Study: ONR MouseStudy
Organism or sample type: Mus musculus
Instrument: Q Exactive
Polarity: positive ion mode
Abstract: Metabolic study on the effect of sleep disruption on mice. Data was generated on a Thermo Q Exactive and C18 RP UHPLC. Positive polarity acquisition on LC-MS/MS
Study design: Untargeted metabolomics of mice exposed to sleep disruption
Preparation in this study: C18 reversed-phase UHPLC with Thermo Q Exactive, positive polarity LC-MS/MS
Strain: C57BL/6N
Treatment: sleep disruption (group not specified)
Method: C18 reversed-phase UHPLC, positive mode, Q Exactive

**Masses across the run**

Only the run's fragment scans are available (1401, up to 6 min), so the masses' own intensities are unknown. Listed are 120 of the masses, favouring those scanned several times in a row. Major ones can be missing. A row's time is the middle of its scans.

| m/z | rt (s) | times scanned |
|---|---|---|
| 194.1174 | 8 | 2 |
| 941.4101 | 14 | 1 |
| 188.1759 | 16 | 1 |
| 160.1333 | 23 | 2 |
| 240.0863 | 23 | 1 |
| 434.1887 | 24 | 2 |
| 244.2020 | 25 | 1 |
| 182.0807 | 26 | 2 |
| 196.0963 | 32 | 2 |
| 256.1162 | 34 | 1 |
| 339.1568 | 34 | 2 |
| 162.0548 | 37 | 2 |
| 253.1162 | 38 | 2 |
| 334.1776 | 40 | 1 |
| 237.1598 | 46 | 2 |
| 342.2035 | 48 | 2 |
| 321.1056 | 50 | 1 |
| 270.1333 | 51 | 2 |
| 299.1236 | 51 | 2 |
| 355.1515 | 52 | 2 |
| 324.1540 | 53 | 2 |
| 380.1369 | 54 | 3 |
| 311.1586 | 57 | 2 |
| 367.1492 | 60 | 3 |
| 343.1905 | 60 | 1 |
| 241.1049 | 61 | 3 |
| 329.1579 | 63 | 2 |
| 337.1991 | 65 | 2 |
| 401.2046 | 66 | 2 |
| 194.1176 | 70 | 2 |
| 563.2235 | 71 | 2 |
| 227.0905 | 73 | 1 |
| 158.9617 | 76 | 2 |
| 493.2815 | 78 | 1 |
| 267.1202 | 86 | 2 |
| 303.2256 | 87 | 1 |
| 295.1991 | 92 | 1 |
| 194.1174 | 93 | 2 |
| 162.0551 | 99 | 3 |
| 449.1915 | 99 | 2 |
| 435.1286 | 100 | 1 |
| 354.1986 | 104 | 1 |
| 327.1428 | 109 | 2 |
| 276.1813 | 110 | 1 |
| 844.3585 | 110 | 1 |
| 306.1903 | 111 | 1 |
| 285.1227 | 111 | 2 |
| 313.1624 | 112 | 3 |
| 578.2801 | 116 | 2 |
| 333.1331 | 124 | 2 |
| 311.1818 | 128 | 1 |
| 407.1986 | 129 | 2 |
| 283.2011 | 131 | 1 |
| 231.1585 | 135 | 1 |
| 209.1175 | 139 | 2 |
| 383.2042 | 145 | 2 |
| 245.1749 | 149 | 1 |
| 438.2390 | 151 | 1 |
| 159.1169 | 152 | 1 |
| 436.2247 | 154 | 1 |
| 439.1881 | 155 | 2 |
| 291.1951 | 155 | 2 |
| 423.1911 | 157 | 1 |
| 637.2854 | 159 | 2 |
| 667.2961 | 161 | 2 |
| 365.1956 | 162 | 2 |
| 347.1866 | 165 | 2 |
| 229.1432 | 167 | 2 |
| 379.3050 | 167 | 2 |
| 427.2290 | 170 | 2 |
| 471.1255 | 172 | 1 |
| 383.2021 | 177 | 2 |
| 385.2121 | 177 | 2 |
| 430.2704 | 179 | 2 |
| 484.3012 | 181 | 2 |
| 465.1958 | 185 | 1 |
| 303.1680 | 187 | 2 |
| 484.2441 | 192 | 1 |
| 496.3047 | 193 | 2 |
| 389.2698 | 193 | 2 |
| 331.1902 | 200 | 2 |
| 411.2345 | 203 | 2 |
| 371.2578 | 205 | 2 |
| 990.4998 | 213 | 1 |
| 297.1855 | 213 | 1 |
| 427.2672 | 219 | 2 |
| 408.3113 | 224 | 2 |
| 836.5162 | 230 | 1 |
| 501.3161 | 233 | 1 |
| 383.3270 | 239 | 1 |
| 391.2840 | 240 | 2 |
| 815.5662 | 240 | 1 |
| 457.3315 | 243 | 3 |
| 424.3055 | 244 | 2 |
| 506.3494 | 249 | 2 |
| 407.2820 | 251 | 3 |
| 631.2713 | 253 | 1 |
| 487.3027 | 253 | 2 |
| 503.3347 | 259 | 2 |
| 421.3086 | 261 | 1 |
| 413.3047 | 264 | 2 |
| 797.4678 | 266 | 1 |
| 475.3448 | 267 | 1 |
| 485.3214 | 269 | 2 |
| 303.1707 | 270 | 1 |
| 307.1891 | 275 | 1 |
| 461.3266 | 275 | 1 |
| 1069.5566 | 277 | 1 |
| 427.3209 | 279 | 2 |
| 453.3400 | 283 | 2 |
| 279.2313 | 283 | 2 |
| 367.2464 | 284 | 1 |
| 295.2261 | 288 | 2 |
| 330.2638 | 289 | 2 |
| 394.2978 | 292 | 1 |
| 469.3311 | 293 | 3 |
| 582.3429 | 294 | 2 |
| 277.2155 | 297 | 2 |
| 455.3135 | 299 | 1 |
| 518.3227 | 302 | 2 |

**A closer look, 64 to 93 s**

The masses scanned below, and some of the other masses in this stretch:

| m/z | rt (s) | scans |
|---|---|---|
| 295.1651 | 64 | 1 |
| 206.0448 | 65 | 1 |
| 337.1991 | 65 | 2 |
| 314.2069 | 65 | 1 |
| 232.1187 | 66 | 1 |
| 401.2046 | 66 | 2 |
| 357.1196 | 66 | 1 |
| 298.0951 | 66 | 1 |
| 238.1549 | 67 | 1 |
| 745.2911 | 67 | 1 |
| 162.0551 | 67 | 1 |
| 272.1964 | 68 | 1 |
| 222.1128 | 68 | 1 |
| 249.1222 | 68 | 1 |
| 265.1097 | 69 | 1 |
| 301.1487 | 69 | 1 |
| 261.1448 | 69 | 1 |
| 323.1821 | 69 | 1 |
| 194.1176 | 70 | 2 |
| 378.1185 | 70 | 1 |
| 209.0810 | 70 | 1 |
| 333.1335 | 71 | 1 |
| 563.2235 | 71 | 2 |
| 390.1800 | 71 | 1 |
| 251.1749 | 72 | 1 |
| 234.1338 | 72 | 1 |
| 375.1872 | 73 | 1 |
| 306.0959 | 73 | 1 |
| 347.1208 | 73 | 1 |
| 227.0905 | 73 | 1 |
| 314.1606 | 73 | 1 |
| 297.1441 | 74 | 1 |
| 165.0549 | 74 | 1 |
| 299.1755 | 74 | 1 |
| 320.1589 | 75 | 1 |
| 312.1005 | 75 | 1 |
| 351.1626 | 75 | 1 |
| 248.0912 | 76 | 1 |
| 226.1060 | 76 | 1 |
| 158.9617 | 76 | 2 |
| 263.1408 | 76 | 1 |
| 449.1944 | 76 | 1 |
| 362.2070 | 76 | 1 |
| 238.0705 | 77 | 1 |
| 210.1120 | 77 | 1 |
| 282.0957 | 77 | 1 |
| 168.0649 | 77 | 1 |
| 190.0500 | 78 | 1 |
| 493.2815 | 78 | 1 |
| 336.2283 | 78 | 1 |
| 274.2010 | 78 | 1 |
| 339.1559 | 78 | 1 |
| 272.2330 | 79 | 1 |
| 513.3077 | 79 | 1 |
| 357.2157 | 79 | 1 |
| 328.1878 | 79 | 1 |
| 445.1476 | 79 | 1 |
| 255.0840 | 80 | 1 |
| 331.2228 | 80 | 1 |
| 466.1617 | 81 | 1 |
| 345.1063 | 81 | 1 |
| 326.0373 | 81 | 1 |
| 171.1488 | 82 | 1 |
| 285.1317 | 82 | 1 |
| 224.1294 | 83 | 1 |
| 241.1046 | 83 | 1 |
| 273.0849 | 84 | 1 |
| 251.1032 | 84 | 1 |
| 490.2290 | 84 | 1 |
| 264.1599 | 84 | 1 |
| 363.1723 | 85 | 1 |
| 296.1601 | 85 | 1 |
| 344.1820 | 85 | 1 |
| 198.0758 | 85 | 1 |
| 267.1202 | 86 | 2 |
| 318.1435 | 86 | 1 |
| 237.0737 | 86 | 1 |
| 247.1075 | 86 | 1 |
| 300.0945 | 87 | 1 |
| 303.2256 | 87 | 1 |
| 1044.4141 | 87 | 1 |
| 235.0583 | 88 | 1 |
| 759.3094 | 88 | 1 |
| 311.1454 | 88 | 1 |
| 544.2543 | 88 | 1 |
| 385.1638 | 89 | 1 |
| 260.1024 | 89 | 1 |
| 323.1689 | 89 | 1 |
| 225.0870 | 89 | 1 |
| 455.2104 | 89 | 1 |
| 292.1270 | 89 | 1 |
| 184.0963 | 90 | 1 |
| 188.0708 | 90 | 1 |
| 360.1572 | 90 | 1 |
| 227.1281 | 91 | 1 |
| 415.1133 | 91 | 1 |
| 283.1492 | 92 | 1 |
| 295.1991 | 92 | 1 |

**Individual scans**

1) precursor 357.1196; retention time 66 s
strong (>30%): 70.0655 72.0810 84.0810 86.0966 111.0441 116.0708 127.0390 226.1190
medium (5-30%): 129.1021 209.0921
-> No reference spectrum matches. Tentative formulas, best first: C17H17N4O5+ 0.60. Top candidate: [M+H]+ of C17H16N4O5. If C17H17N4O5+: peaks explained: 209.0921 C10H13N2O3+, 127.0390 C6H7O3+, 116.0708 C5H10NO2+, 111.0441 C6H7O2+, 84.0810 C5H10N+, 72.0810 C4H10N+, 70.0655 C4H8N+.

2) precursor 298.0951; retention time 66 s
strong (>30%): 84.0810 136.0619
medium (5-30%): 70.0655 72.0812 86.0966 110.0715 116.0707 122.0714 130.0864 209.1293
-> Likely 5'-methylthioadenosine, CSCC1OC(n2cnc3c(N)ncnc32)C(O)C1O (C11H15N5O3S, [M+H]+).
Possible structures for C11H15N5O3S [M+H]+ (probability): 79% 5'-methylthioadenosine, CSCC1OC(n2cnc3c(N)ncnc32)C(O)C1O; 21% none of these
Fragment ions: 136.0619 C5H6N5+ protonated adenine; 130.0864 C6H12NO2+; 122.0714 C6H8N3+; 116.0707 C5H10NO2+; 110.0715 C5H8N3+; 86.0966 C5H12N+; 84.0810 C5H10N+; 72.0812 C4H10N+; 70.0655 C4H8N+

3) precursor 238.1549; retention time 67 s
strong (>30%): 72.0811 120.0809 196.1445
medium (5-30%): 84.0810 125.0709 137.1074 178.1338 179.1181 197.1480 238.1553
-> The ion is C12H20N3O2+.
Fragment ions: 238.1553 C12H20N3O2+ precursor; 196.1445 C10H18N3O+ (C2H2O lost); 179.1181 C10H15N2O+ (C2H5NO lost); 178.1338 C10H16N3+ (C2H4O2 lost); 137.1074 C8H13N2+; 125.0709 C6H9N2O+; 120.0809 C8H10N+; 84.0810 C5H10N+; 72.0811 C4H10N+

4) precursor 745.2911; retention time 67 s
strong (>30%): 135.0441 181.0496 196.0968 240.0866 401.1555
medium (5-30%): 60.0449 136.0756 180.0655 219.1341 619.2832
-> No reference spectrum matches. Formula: undetermined. By mass alone: 60.0449 C2H6NO+.

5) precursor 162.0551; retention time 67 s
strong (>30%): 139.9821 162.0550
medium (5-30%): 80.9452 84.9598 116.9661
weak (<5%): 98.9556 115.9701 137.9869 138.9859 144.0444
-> Reads as magnesium adduct ion (MgC3H12N3OS+).

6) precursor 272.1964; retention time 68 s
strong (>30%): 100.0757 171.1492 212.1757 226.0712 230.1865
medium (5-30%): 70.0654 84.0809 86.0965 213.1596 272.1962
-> [M+H]+ of C13H25N3O3; best candidate, uncertain: N-[4-[3-acetamidopropyl(acetyl)amino]butyl]acetamide, CC(=O)NCCCCN(CCCNC(C)=O)C(C)=O. Class: Carboxylic acids and derivatives.
Possible structures for C13H25N3O3 [M+H]+ (probability): 54% N-[4-[3-acetamidopropyl(acetyl)amino]butyl]acetamide, CC(=O)NCCCCN(CCCNC(C)=O)C(C)=O; 46% none of these
Fragment ions: 272.1962 C13H26N3O3+ precursor; 230.1865 C11H24N3O2+ (C2H2O lost); 213.1596 C11H21N2O2+ (C2H5NO lost); 212.1757 C11H22N3O+ (C2H4O2 lost); 171.1492 C9H19N2O+; 100.0757 C5H10NO+; 86.0965 C5H12N+; 84.0809 C5H10N+; 70.0654 C4H8N+

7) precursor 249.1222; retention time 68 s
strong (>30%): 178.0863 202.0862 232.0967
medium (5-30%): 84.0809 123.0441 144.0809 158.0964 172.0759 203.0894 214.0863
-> The ion is C13H17N2O3+.
Fragment ions: 232.0967 C13H14NO3+ (NH3 lost); 214.0863 C13H12NO2+ (H2O + NH3 lost); 202.0862 C12H12NO2+ (CH5NO lost); 178.0863 C10H12NO2+ (C3H5NO lost); 172.0759 C11H10NO+ (C2H7NO2 lost); 158.0964 C11H12N+ (C2H5NO3 lost); 144.0809 C10H10N+; 123.0441 C7H7O2+; 84.0809 C5H10N+

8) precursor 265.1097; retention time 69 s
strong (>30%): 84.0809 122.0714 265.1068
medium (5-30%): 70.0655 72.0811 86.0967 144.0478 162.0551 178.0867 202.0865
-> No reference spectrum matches. Formula: undetermined. By mass alone: 86.0967 C5H12N+, 84.0809 C5H10N+, 72.0811 C4H10N+, 70.0655 C4H8N+.

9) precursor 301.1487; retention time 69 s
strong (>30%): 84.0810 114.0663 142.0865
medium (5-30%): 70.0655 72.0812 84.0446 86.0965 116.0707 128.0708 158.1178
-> Likely formula C12H20N4O5 ([M+H]+, ion C12H21N4O5+).
Fragment ions: 158.1178 C8H16NO2+; 142.0865 C7H12NO2+; 128.0708 C6H10NO2+; 114.0663 C4H8N3O+; 86.0965 C5H12N+; 84.0810 C5H10N+; 84.0446 C4H6NO+; 72.0812 C4H10N+; 70.0655 C4H8N+

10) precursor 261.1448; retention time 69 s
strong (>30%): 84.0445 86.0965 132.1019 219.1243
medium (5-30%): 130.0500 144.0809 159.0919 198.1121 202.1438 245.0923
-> [M+H]+ of C11H20N2O5; a weak lead is gamma-Glutamylleucine, CC(C)CC(NC(=O)CCC(N)C(=O)O)C(=O)O or something close to it.
Possible structures for C11H20N2O5 [M+H]+ (probability): 32% gamma-Glutamylleucine, CC(C)CC(NC(=O)CCC(N)C(=O)O)C(=O)O; 15% gamma-Glu-Ile, CCC(C)C(NC(=O)CCC(N)C(=O)O)C(=O)O; 3% 2-[[(4S)-4-amino-4-carboxybutanoyl]amino]hexanoic acid, CCCCC(NC(=O)CCC(N)C(=O)O)C(=O)O; 50% none of these
Fragment ions: 202.1438 C10H20NO3+ (CHNO2 lost); 198.1121 C10H16NO3+ (CH5NO2 lost); 159.0919 C10H11N2+; 144.0809 C10H10N+; 132.1019 C6H14NO2+; 130.0500 C5H8NO3+; 86.0965 C5H12N+; 84.0445 C4H6NO+

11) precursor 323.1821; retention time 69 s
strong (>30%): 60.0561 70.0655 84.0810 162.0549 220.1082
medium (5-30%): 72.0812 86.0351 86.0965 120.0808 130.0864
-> Tentative composition C13H27N2O7+. This ion alone may not settle the call.
Fragment ions: 162.0549 C9H8NO2+; 130.0864 C6H12NO2+; 120.0808 C8H10N+; 86.0965 C5H12N+; 84.0810 C5H10N+; 72.0812 C4H10N+; 70.0655 C4H8N+

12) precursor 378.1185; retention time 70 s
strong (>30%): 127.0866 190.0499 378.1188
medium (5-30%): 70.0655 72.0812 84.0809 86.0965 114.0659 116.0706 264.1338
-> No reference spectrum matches. Formula: undetermined. By mass alone: 116.0706 C5H10NO2+, 114.0659 C4H8N3O+, 86.0965 C5H12N+, 84.0809 C5H10N+, 72.0812 C4H10N+, 70.0655 C4H8N+.

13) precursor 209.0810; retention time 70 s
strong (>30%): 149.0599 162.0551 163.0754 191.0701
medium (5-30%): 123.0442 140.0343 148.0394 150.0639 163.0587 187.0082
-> Likely formula C11H12O4 ([M+H]+, ion C11H13O4+).
Possible structures for C11H12O4 [M+H]+ (probability): 25% 5-(3,4-Dihydroxybenzyl)-4,5-dihydrofuran-2(3H)-one, O=C1CCC(Cc2ccc(O)c(O)c2)O1; 8% 5-(3',5'-dihydroxyphenyl)-gamma-valerolactone, O=C1CCC(Cc2cc(O)cc(O)c2)O1; 67% none of these
Fragment ions: 191.0701 C11H11O3+ (H2O lost); 163.0754 C10H11O2+ (CH2O2 lost); 149.0599 C9H9O2+ (C2H4O2 lost); 123.0442 C7H7O2+ (C4H6O2 lost)

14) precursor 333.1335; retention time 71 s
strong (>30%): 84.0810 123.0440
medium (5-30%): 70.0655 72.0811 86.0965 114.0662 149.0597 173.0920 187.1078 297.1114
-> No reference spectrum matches. Formula: undetermined. Neutral losses: 2 H2O to 297.1114. By mass alone: 173.0920 C7H13N2O3+, 114.0662 C4H8N3O+, 86.0965 C5H12N+, 84.0810 C5H10N+, 72.0811 C4H10N+, 70.0655 C4H8N+.

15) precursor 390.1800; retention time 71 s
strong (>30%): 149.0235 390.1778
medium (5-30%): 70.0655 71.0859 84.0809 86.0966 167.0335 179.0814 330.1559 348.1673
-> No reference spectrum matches. Formula: undetermined. By mass alone: 86.0966 C5H12N+, 84.0809 C5H10N+, 71.0859 C5H11+, 70.0655 C4H8N+.

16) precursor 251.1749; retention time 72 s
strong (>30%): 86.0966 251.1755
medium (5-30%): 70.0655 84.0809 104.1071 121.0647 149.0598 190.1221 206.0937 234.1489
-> Likely formula C14H22N2O2 ([M+H]+, ion C14H23N2O2+).
Possible structures for C14H22N2O2 [M+H]+ (probability): 6% NCCCCCNC(=O)CCc1ccccc1O (in silico); 5% NCCCCCNC(=O)CCc1ccc(O)cc1 (in silico); 89% none of these
Fragment ions: 251.1755 C14H23N2O2+ precursor; 234.1489 C14H20NO2+ (NH3 lost); 190.1221 C12H16NO+ (C2H7NO lost); 149.0598 C9H9O2+; 121.0647 C8H9O+; 104.1071 C5H14NO+; 86.0966 C5H12N+; 84.0809 C5H10N+; 70.0655 C4H8N+

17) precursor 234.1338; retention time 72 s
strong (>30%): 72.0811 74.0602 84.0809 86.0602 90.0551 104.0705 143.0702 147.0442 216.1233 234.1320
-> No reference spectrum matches. Formula: undetermined. Neutral losses: H2O to 216.1233, C3H9NO2 to 143.0702, C6H10O5 to 72.0811. By mass alone: 104.0705 C4H10NO2+, 90.0551 C3H8NO2+, 86.0602 C4H8NO+, 84.0809 C5H10N+, 74.0602 C3H8NO+, 72.0811 C4H10N+.

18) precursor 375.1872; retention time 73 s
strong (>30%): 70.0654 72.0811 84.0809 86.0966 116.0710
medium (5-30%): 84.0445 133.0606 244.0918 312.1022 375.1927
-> Likely formula C15H26N4O7 ([M+H]+, ion C15H27N4O7+).
Possible structures for C15H26N4O7 [M+H]+ (probability): 7% Gln-Asp-Ile, CCC(C)C(NC(=O)C(CC(=O)O)NC(=O)C(N)CCC(N)=O)C(=O)O; 3% Asn-Glu-Ile, CCC(C)C(NC(=O)C(CCC(=O)O)NC(=O)C(N)CC(N)=O)C(=O)O; 90% none of these
Fragment ions: 244.0918 C9H14N3O5+; 133.0606 C4H9N2O3+; 116.0710 C5H10NO2+; 86.0966 C5H12N+; 84.0809 C5H10N+; 84.0445 C4H6NO+; 72.0811 C4H10N+; 70.0654 C4H8N+

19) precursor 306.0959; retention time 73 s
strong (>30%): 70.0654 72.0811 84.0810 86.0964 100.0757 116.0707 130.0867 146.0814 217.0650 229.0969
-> Tentative composition C15H16NO6+. This ion alone may not settle the call.
Fragment ions: 116.0707 C5H10NO2+; 100.0757 C5H10NO+; 84.0810 C5H10N+; 72.0811 C4H10N+; 70.0654 C4H8N+

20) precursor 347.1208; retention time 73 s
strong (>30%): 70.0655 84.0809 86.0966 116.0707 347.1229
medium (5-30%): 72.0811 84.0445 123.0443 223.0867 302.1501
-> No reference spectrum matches. Formula: undetermined. By mass alone: 123.0443 C7H7O2+, 116.0707 C5H10NO2+, 86.0966 C5H12N+, 84.0809 C5H10N+, 84.0445 C4H6NO+, 72.0811 C4H10N+, 70.0655 C4H8N+.

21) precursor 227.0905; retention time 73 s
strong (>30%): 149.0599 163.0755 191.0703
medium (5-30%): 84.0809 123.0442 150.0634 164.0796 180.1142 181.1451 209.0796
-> Likely formula C11H14O5 ([M+H]+, ion C11H15O5+).
Possible structures for C11H14O5 [M+H]+ (probability): 13% 4-Hydroxy-5-(3,5-dihydroxyphenyl)valeric acid, O=C(O)CCC(O)Cc1cc(O)cc(O)c1; 3% O=C(O)CC(O)CCc1cc(O)cc(O)c1 (in silico); 84% none of these
Fragment ions: 191.0703 C11H11O3+ (2 H2O lost); 163.0755 C10H11O2+ (CH2O2 + H2O lost); 149.0599 C9H9O2+ (C2H6O3 lost); 123.0442 C7H7O2+

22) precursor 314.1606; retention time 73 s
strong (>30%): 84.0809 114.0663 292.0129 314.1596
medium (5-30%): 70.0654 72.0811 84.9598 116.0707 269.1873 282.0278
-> Tentative composition C16H20N5O2+. This spectrum alone may not be enough to confirm it.
Fragment ions: 314.1596 C16H20N5O2+ precursor; 116.0707 C5H10NO2+; 114.0663 C4H8N3O+; 84.0809 C5H10N+; 72.0811 C4H10N+; 70.0654 C4H8N+

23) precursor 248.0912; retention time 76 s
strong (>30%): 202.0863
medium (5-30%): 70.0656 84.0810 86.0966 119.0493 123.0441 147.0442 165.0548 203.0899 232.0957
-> Likely formula C13H13NO4 ([M+H]+, ion C13H14NO4+).
Possible structures for C13H13NO4 [M+H]+ (probability): 40% 2-(but-2-ynoylamino)-3-(4-hydroxyphenyl)propanoic acid, CC#CC(=O)NC(Cc1ccc(O)cc1)C(=O)O; 60% none of these
Fragment ions: 202.0863 C12H12NO2+ (CH2O2 lost); 165.0548 C9H9O3+ (C4H5NO lost); 147.0442 C9H7O2+; 123.0441 C7H7O2+; 119.0493 C8H7O+; 84.0810 C5H10N+; 70.0656 C4H8N+

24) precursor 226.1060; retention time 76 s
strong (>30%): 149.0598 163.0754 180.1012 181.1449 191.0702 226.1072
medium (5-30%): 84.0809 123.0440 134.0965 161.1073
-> The ion is C11H16NO4+.
Fragment ions: 226.1072 C11H16NO4+ precursor; 191.0702 C11H11O3+ (H2O + NH3 lost); 180.1012 C10H14NO2+ (CH2O2 lost); 163.0754 C10H11O2+ (CH5NO2 lost); 149.0598 C9H9O2+ (C2H7NO2 lost); 134.0965 C9H12N+ (C2H4O4 lost); 123.0440 C7H7O2+; 84.0809 C5H10N+

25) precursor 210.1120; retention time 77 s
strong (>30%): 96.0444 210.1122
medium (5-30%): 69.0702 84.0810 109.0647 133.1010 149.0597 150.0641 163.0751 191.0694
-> The ion is C11H16NO3+.
Fragment ions: 210.1122 C11H16NO3+ precursor; 163.0751 C10H11O2+ (CH5NO lost); 149.0597 C9H9O2+ (C2H7NO lost); 109.0647 C7H9O+; 96.0444 C5H6NO+; 84.0810 C5H10N+; 69.0702 C5H9+

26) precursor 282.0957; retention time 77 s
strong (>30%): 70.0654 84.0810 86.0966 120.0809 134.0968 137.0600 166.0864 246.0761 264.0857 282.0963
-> Tentative composition C13H16NO6+.
Fragment ions: 282.0963 C13H16NO6+ precursor; 264.0857 C13H14NO5+ (H2O lost); 246.0761 C13H12NO4+ (2 H2O lost); 166.0864 C9H12NO2+; 137.0600 C8H9O2+; 134.0968 C9H12N+; 120.0809 C8H10N+; 86.0966 C5H12N+; 84.0810 C5H10N+; 70.0654 C4H8N+

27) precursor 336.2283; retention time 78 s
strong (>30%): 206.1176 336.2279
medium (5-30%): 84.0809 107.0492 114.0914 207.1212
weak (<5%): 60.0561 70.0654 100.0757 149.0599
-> Likely formula C18H29N3O3 ([M+H]+, ion C18H30N3O3+).
Possible structures for C18H29N3O3 [M+H]+ (probability): 22% CC(=O)NCCCCNCCCNC(=O)CCc1ccc(O)cc1 (in silico); 78% none of these
Fragment ions: 336.2279 C18H30N3O3+ precursor; 206.1176 C12H16NO2+; 149.0599 C9H9O2+; 114.0914 C6H12NO+; 107.0492 C7H7O+; 100.0757 C5H10NO+; 84.0809 C5H10N+; 70.0654 C4H8N+

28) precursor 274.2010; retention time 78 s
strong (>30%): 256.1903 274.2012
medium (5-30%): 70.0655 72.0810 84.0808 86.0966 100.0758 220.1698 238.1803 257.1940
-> Likely formula C14H27NO4 ([M+H]+, ion C14H28NO4+).
Fragment ions: 274.2012 C14H28NO4+ precursor; 256.1903 C14H26NO3+ (H2O lost); 238.1803 C14H24NO2+ (2 H2O lost); 220.1698 C14H22NO+ (3 H2O lost); 100.0758 C5H10NO+; 86.0966 C5H12N+; 84.0808 C5H10N+; 72.0810 C4H10N+; 70.0655 C4H8N+

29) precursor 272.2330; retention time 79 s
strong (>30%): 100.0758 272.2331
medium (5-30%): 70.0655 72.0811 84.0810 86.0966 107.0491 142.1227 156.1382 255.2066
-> Likely formula C14H29N3O2 ([M+H]+, ion C14H30N3O2+).
Fragment ions: 272.2331 C14H30N3O2+ precursor; 255.2066 C14H27N2O2+ (NH3 lost); 156.1382 C9H18NO+; 142.1227 C8H16NO+; 107.0491 C7H7O+; 100.0758 C5H10NO+; 86.0966 C5H12N+; 84.0810 C5H10N+; 72.0811 C4H10N+; 70.0655 C4H8N+

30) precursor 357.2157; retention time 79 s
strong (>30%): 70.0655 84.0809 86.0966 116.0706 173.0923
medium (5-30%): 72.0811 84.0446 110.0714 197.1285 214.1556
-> Likely formula C16H28N4O5 ([M+H]+, ion C16H29N4O5+).
Possible structures for C16H28N4O5 [M+H]+ (probability): 14% Gln-Ile-Pro, CCC(C)C(NC(=O)C(N)CCC(N)=O)C(=O)N1CCCC1C(=O)O; 8% Gln-Leu-Pro, CC(C)CC(NC(=O)C(N)CCC(N)=O)C(=O)N1CCCC1C(=O)O; 78% none of these
Fragment ions: 214.1556 C10H20N3O2+; 197.1285 C10H17N2O2+; 173.0923 C7H13N2O3+; 116.0706 C5H10NO2+; 110.0714 C5H8N3+; 86.0966 C5H12N+; 84.0809 C5H10N+; 84.0446 C4H6NO+; 72.0811 C4H10N+; 70.0655 C4H8N+

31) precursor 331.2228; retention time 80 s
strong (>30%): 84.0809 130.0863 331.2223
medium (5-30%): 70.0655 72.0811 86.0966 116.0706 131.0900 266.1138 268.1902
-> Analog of Lys-C8:0 (CCCCCCCC(=O)NC(CCCCN)C(=O)O); mass difference +58.0055, +C2H2O2. Ion C16H31N2O5+, neutral C16H30N2O5. The scaffold is a hypothesis.
Fragment ions: 331.2223 C16H31N2O5+ precursor; 268.1902 C15H26NO3+ (CH5NO2 lost); 130.0863 C6H12NO2+; 116.0706 C5H10NO2+; 86.0966 C5H12N+; 84.0809 C5H10N+; 72.0811 C4H10N+; 70.0655 C4H8N+

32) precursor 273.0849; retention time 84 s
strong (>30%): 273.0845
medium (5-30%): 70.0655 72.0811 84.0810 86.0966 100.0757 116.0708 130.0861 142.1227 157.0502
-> The ion is C12H14N2NaO4+. This ion alone may not settle the call.
Fragment ions: 273.0845 C12H14N2NaO4+ precursor; 157.0502 C7H9O4+; 130.0861 C6H12NO2+; 116.0708 C5H10NO2+; 100.0757 C5H10NO+; 84.0810 C5H10N+; 72.0811 C4H10N+; 70.0655 C4H8N+

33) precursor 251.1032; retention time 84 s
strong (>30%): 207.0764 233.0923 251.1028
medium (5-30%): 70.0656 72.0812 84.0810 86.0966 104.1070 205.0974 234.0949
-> The ion is C12H15N2O4+.
Fragment ions: 251.1028 C12H15N2O4+ precursor; 233.0923 C12H13N2O3+ (H2O lost); 207.0764 C10H11N2O3+ (C2H4O lost); 205.0974 C11H13N2O2+ (CH2O2 lost); 84.0810 C5H10N+; 72.0812 C4H10N+; 70.0656 C4H8N+

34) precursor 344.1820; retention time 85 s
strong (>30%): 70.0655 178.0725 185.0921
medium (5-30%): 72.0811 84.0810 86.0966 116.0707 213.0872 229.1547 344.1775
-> Likely formula C15H25N3O6 ([M+H]+, ion C15H26N3O6+).
Possible structures for C15H25N3O6 [M+H]+ (probability): 10% Asp-Pro-Ile, CCC(C)C(NC(=O)C1CCCN1C(=O)C(N)CC(=O)O)C(=O)O; 90% none of these
Fragment ions: 229.1547 C11H21N2O3+; 213.0872 C9H13N2O4+; 185.0921 C8H13N2O3+; 116.0707 C5H10NO2+; 86.0966 C5H12N+; 84.0810 C5H10N+; 72.0811 C4H10N+; 70.0655 C4H8N+

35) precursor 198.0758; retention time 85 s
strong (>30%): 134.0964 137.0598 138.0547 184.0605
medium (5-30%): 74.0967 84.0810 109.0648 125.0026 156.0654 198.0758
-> Likely formula C9H11NO4 ([M+H]+, ion C9H12NO4+).
Fragment ions: 198.0758 C9H12NO4+ precursor; 184.0605 C8H10NO4+ (CH2 lost); 156.0654 C7H10NO3+ (C2H2O lost); 138.0547 C7H8NO2+ (C2H4O2 lost); 137.0598 C8H9O2+ (CH3NO2 lost); 109.0648 C7H9O+ (C2H3NO3 lost); 84.0810 C5H10N+

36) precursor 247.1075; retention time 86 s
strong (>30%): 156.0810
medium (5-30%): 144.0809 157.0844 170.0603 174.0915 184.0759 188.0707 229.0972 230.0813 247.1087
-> Likely formula C13H14N2O3 ([M+H]+, ion C13H15N2O3+).
Possible structures for C13H14N2O3 [M+H]+ (probability): 43% O=C(O)C1Cc2c([nH]c3ccccc23)C(CO)N1; 4% 2-amino-5-(1H-indol-3-yl)-4-oxopentanoic acid, NC(CC(=O)Cc1c[nH]c2ccccc12)C(=O)O; 53% none of these
Fragment ions: 247.1087 C13H15N2O3+ precursor; 230.0813 C13H12NO3+ (NH3 lost); 229.0972 C13H13N2O2+ (H2O lost); 188.0707 C11H10NO2+ (C2H5NO lost); 184.0759 C12H10NO+ (CH5NO2 lost); 174.0915 C11H12NO+ (C2H3NO2 lost); 170.0603 C11H8NO+ (C2H7NO2 lost); 156.0810 C11H10N+ (C2H5NO3 lost); 144.0809 C10H10N+

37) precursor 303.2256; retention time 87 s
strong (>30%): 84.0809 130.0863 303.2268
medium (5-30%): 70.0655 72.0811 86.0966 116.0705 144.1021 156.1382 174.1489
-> Likely formula C15H30N2O4 ([M+H]+, ion C15H31N2O4+). Class: Carboxylic acids and derivatives.
Possible structures for C15H30N2O4 [M+H]+ (probability): 14% CCCCCCC(O)CC(=O)NC(CCCCN)C(=O)O (in silico); 11% 3-hydroxydecanoyl ornithine, CCCCCCCC(O)CC(=O)NC(CCCN)C(=O)O; 75% none of these
Fragment ions: 303.2268 C15H31N2O4+ precursor; 174.1489 C9H20NO2+; 156.1382 C9H18NO+; 144.1021 C7H14NO2+; 130.0863 C6H12NO2+; 116.0705 C5H10NO2+; 86.0966 C5H12N+; 84.0809 C5H10N+; 72.0811 C4H10N+; 70.0655 C4H8N+

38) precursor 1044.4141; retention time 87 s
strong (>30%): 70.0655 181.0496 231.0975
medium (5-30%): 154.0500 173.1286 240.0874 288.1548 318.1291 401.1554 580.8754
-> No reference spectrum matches. Formula: undetermined. By mass alone: 173.1286 C8H17N2O2+, 154.0500 C7H8NO3+, 70.0655 C4H8N+.

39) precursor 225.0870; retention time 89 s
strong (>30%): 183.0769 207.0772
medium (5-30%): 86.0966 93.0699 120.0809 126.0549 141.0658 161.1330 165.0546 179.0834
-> Likely formula C10H12N2O4 ([M+H]+, ion C10H13N2O4+).
Fragment ions: 207.0772 C10H11N2O3+ (H2O lost); 183.0769 C8H11N2O3+ (C2H2O lost); 165.0546 C9H9O3+ (CH4N2O lost); 141.0658 C6H9N2O2+ (C4H4O2 lost); 126.0549 C6H8NO2+ (C4H5NO2 lost); 120.0809 C8H10N+; 93.0699 C7H9+

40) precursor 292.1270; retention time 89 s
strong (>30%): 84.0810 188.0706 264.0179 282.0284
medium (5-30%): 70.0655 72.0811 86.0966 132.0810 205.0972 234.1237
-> The ion is C14H18N3O4+.
Fragment ions: 234.1237 C12H16N3O2+ (C2H2O2 lost); 205.0972 C11H13N2O2+ (C3H5NO2 lost); 188.0706 C11H10NO2+; 132.0810 C9H10N+; 86.0966 C5H12N+; 84.0810 C5H10N+; 72.0811 C4H10N+; 70.0655 C4H8N+

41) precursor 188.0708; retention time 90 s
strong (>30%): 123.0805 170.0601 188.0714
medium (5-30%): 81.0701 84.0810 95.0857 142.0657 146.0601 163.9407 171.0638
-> The ion is C11H10NO2+. Possibly formed in the source.
Fragment ions: 188.0714 C11H10NO2+ precursor; 170.0601 C11H8NO+ (H2O lost); 146.0601 C9H8NO+ (C2H2O lost); 142.0657 C10H8N+ (CH2O2 lost)

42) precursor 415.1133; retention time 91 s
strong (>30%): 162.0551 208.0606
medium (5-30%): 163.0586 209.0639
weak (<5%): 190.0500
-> The ion is C20H19N2O8+.
Fragment ions: 208.0606 C10H10NO4+; 162.0551 C9H8NO2+

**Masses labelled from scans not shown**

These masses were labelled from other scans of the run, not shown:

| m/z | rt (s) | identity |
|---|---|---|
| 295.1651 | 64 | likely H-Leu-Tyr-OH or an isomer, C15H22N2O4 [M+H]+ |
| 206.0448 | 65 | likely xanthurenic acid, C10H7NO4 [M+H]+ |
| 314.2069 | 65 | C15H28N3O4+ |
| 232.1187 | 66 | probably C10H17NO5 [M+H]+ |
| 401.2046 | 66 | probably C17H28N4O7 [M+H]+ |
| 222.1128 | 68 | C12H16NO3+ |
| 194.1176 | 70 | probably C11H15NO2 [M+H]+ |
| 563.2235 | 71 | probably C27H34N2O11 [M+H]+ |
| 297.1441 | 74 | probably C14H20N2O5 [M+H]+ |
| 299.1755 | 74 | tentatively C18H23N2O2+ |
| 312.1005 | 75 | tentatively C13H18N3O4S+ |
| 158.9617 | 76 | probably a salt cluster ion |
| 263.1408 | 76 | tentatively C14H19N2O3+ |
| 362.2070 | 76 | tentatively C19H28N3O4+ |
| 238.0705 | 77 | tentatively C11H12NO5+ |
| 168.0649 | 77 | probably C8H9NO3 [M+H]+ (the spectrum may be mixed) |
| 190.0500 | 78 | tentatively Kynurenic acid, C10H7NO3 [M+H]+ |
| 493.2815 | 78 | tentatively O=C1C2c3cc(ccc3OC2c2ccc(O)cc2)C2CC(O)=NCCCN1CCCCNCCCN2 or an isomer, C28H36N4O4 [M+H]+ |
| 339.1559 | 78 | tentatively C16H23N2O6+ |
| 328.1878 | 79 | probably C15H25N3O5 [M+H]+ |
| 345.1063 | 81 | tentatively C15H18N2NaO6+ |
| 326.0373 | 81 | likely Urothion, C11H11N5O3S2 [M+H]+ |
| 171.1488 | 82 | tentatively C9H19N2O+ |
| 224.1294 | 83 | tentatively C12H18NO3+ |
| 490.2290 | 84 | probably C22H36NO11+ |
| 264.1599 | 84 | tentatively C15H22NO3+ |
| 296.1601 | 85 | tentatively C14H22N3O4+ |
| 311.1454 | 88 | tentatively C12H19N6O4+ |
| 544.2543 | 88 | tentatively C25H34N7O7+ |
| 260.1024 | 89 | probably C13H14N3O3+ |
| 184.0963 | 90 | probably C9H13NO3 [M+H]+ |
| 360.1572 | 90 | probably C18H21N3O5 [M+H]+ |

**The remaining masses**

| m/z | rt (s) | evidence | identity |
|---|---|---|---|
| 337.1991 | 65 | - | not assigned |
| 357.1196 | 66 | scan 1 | not assigned |
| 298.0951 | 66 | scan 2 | likely 5'-methylthioadenosine, C11H15N5O3S [M+H]+ |
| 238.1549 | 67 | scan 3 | C12H20N3O2+ |
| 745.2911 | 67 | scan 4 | not assigned |
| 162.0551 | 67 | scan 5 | probably a magnesium adduct ion |
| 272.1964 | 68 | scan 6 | tentatively N-[4-[3-acetamidopropyl(acetyl)amino]butyl]acetamide, C13H25N3O3 [M+H]+ |
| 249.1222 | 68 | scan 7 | C13H17N2O3+ |
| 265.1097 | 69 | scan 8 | not assigned |
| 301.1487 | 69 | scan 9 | probably C12H20N4O5 [M+H]+ |
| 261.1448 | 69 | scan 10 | tentatively gamma-Glutamylleucine or an isomer, C11H20N2O5 [M+H]+ |
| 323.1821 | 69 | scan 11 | tentatively C13H27N2O7+ |
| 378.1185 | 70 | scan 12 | not assigned |
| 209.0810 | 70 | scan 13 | probably C11H12O4 [M+H]+ |
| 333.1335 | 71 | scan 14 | not assigned |
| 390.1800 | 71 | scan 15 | not assigned |
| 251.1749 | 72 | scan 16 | probably C14H22N2O2 [M+H]+ |
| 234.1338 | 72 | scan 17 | not assigned |
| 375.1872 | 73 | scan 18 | probably C15H26N4O7 [M+H]+ |
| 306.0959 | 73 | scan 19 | tentatively C15H16NO6+ |
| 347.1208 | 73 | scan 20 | not assigned |
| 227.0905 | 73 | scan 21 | probably C11H14O5 [M+H]+ |
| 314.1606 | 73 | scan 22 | tentatively C16H20N5O2+ |
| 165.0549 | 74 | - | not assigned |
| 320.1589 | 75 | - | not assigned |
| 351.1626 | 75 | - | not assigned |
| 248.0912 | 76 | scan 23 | probably C13H13NO4 [M+H]+ |
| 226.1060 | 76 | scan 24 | C11H16NO4+ |
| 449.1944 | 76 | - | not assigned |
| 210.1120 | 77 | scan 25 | C11H16NO3+ |
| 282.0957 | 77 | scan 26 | tentatively C13H16NO6+ |
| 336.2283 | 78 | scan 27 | probably C18H29N3O3 [M+H]+ |
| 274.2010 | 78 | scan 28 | probably C14H27NO4 [M+H]+ |
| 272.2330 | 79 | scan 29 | probably C14H29N3O2 [M+H]+ |
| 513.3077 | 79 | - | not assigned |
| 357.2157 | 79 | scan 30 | probably C16H28N4O5 [M+H]+ |
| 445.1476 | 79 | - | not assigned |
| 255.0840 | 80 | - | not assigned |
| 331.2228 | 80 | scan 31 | C16H31N2O5+ |
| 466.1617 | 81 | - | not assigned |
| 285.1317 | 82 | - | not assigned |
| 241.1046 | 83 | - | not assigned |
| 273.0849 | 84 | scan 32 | probably C12H14N2NaO4+ |
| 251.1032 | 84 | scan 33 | C12H15N2O4+ |
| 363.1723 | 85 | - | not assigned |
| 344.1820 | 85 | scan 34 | probably C15H25N3O6 [M+H]+ |
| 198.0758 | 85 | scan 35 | probably C9H11NO4 [M+H]+ |
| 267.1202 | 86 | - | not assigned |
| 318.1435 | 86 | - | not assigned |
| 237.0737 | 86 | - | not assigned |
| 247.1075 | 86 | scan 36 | probably C13H14N2O3 [M+H]+ |
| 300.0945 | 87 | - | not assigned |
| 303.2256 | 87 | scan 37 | probably C15H30N2O4 [M+H]+ |
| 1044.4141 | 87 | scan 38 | not assigned |
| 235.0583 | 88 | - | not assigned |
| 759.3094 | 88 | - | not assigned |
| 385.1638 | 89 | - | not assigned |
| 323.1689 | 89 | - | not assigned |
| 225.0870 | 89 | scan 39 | probably C10H12N2O4 [M+H]+ |
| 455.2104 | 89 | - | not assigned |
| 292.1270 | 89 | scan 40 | C14H18N3O4+ |
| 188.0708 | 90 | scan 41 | C11H10NO2+ |
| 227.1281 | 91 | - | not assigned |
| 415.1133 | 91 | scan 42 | C20H19N2O8+ |
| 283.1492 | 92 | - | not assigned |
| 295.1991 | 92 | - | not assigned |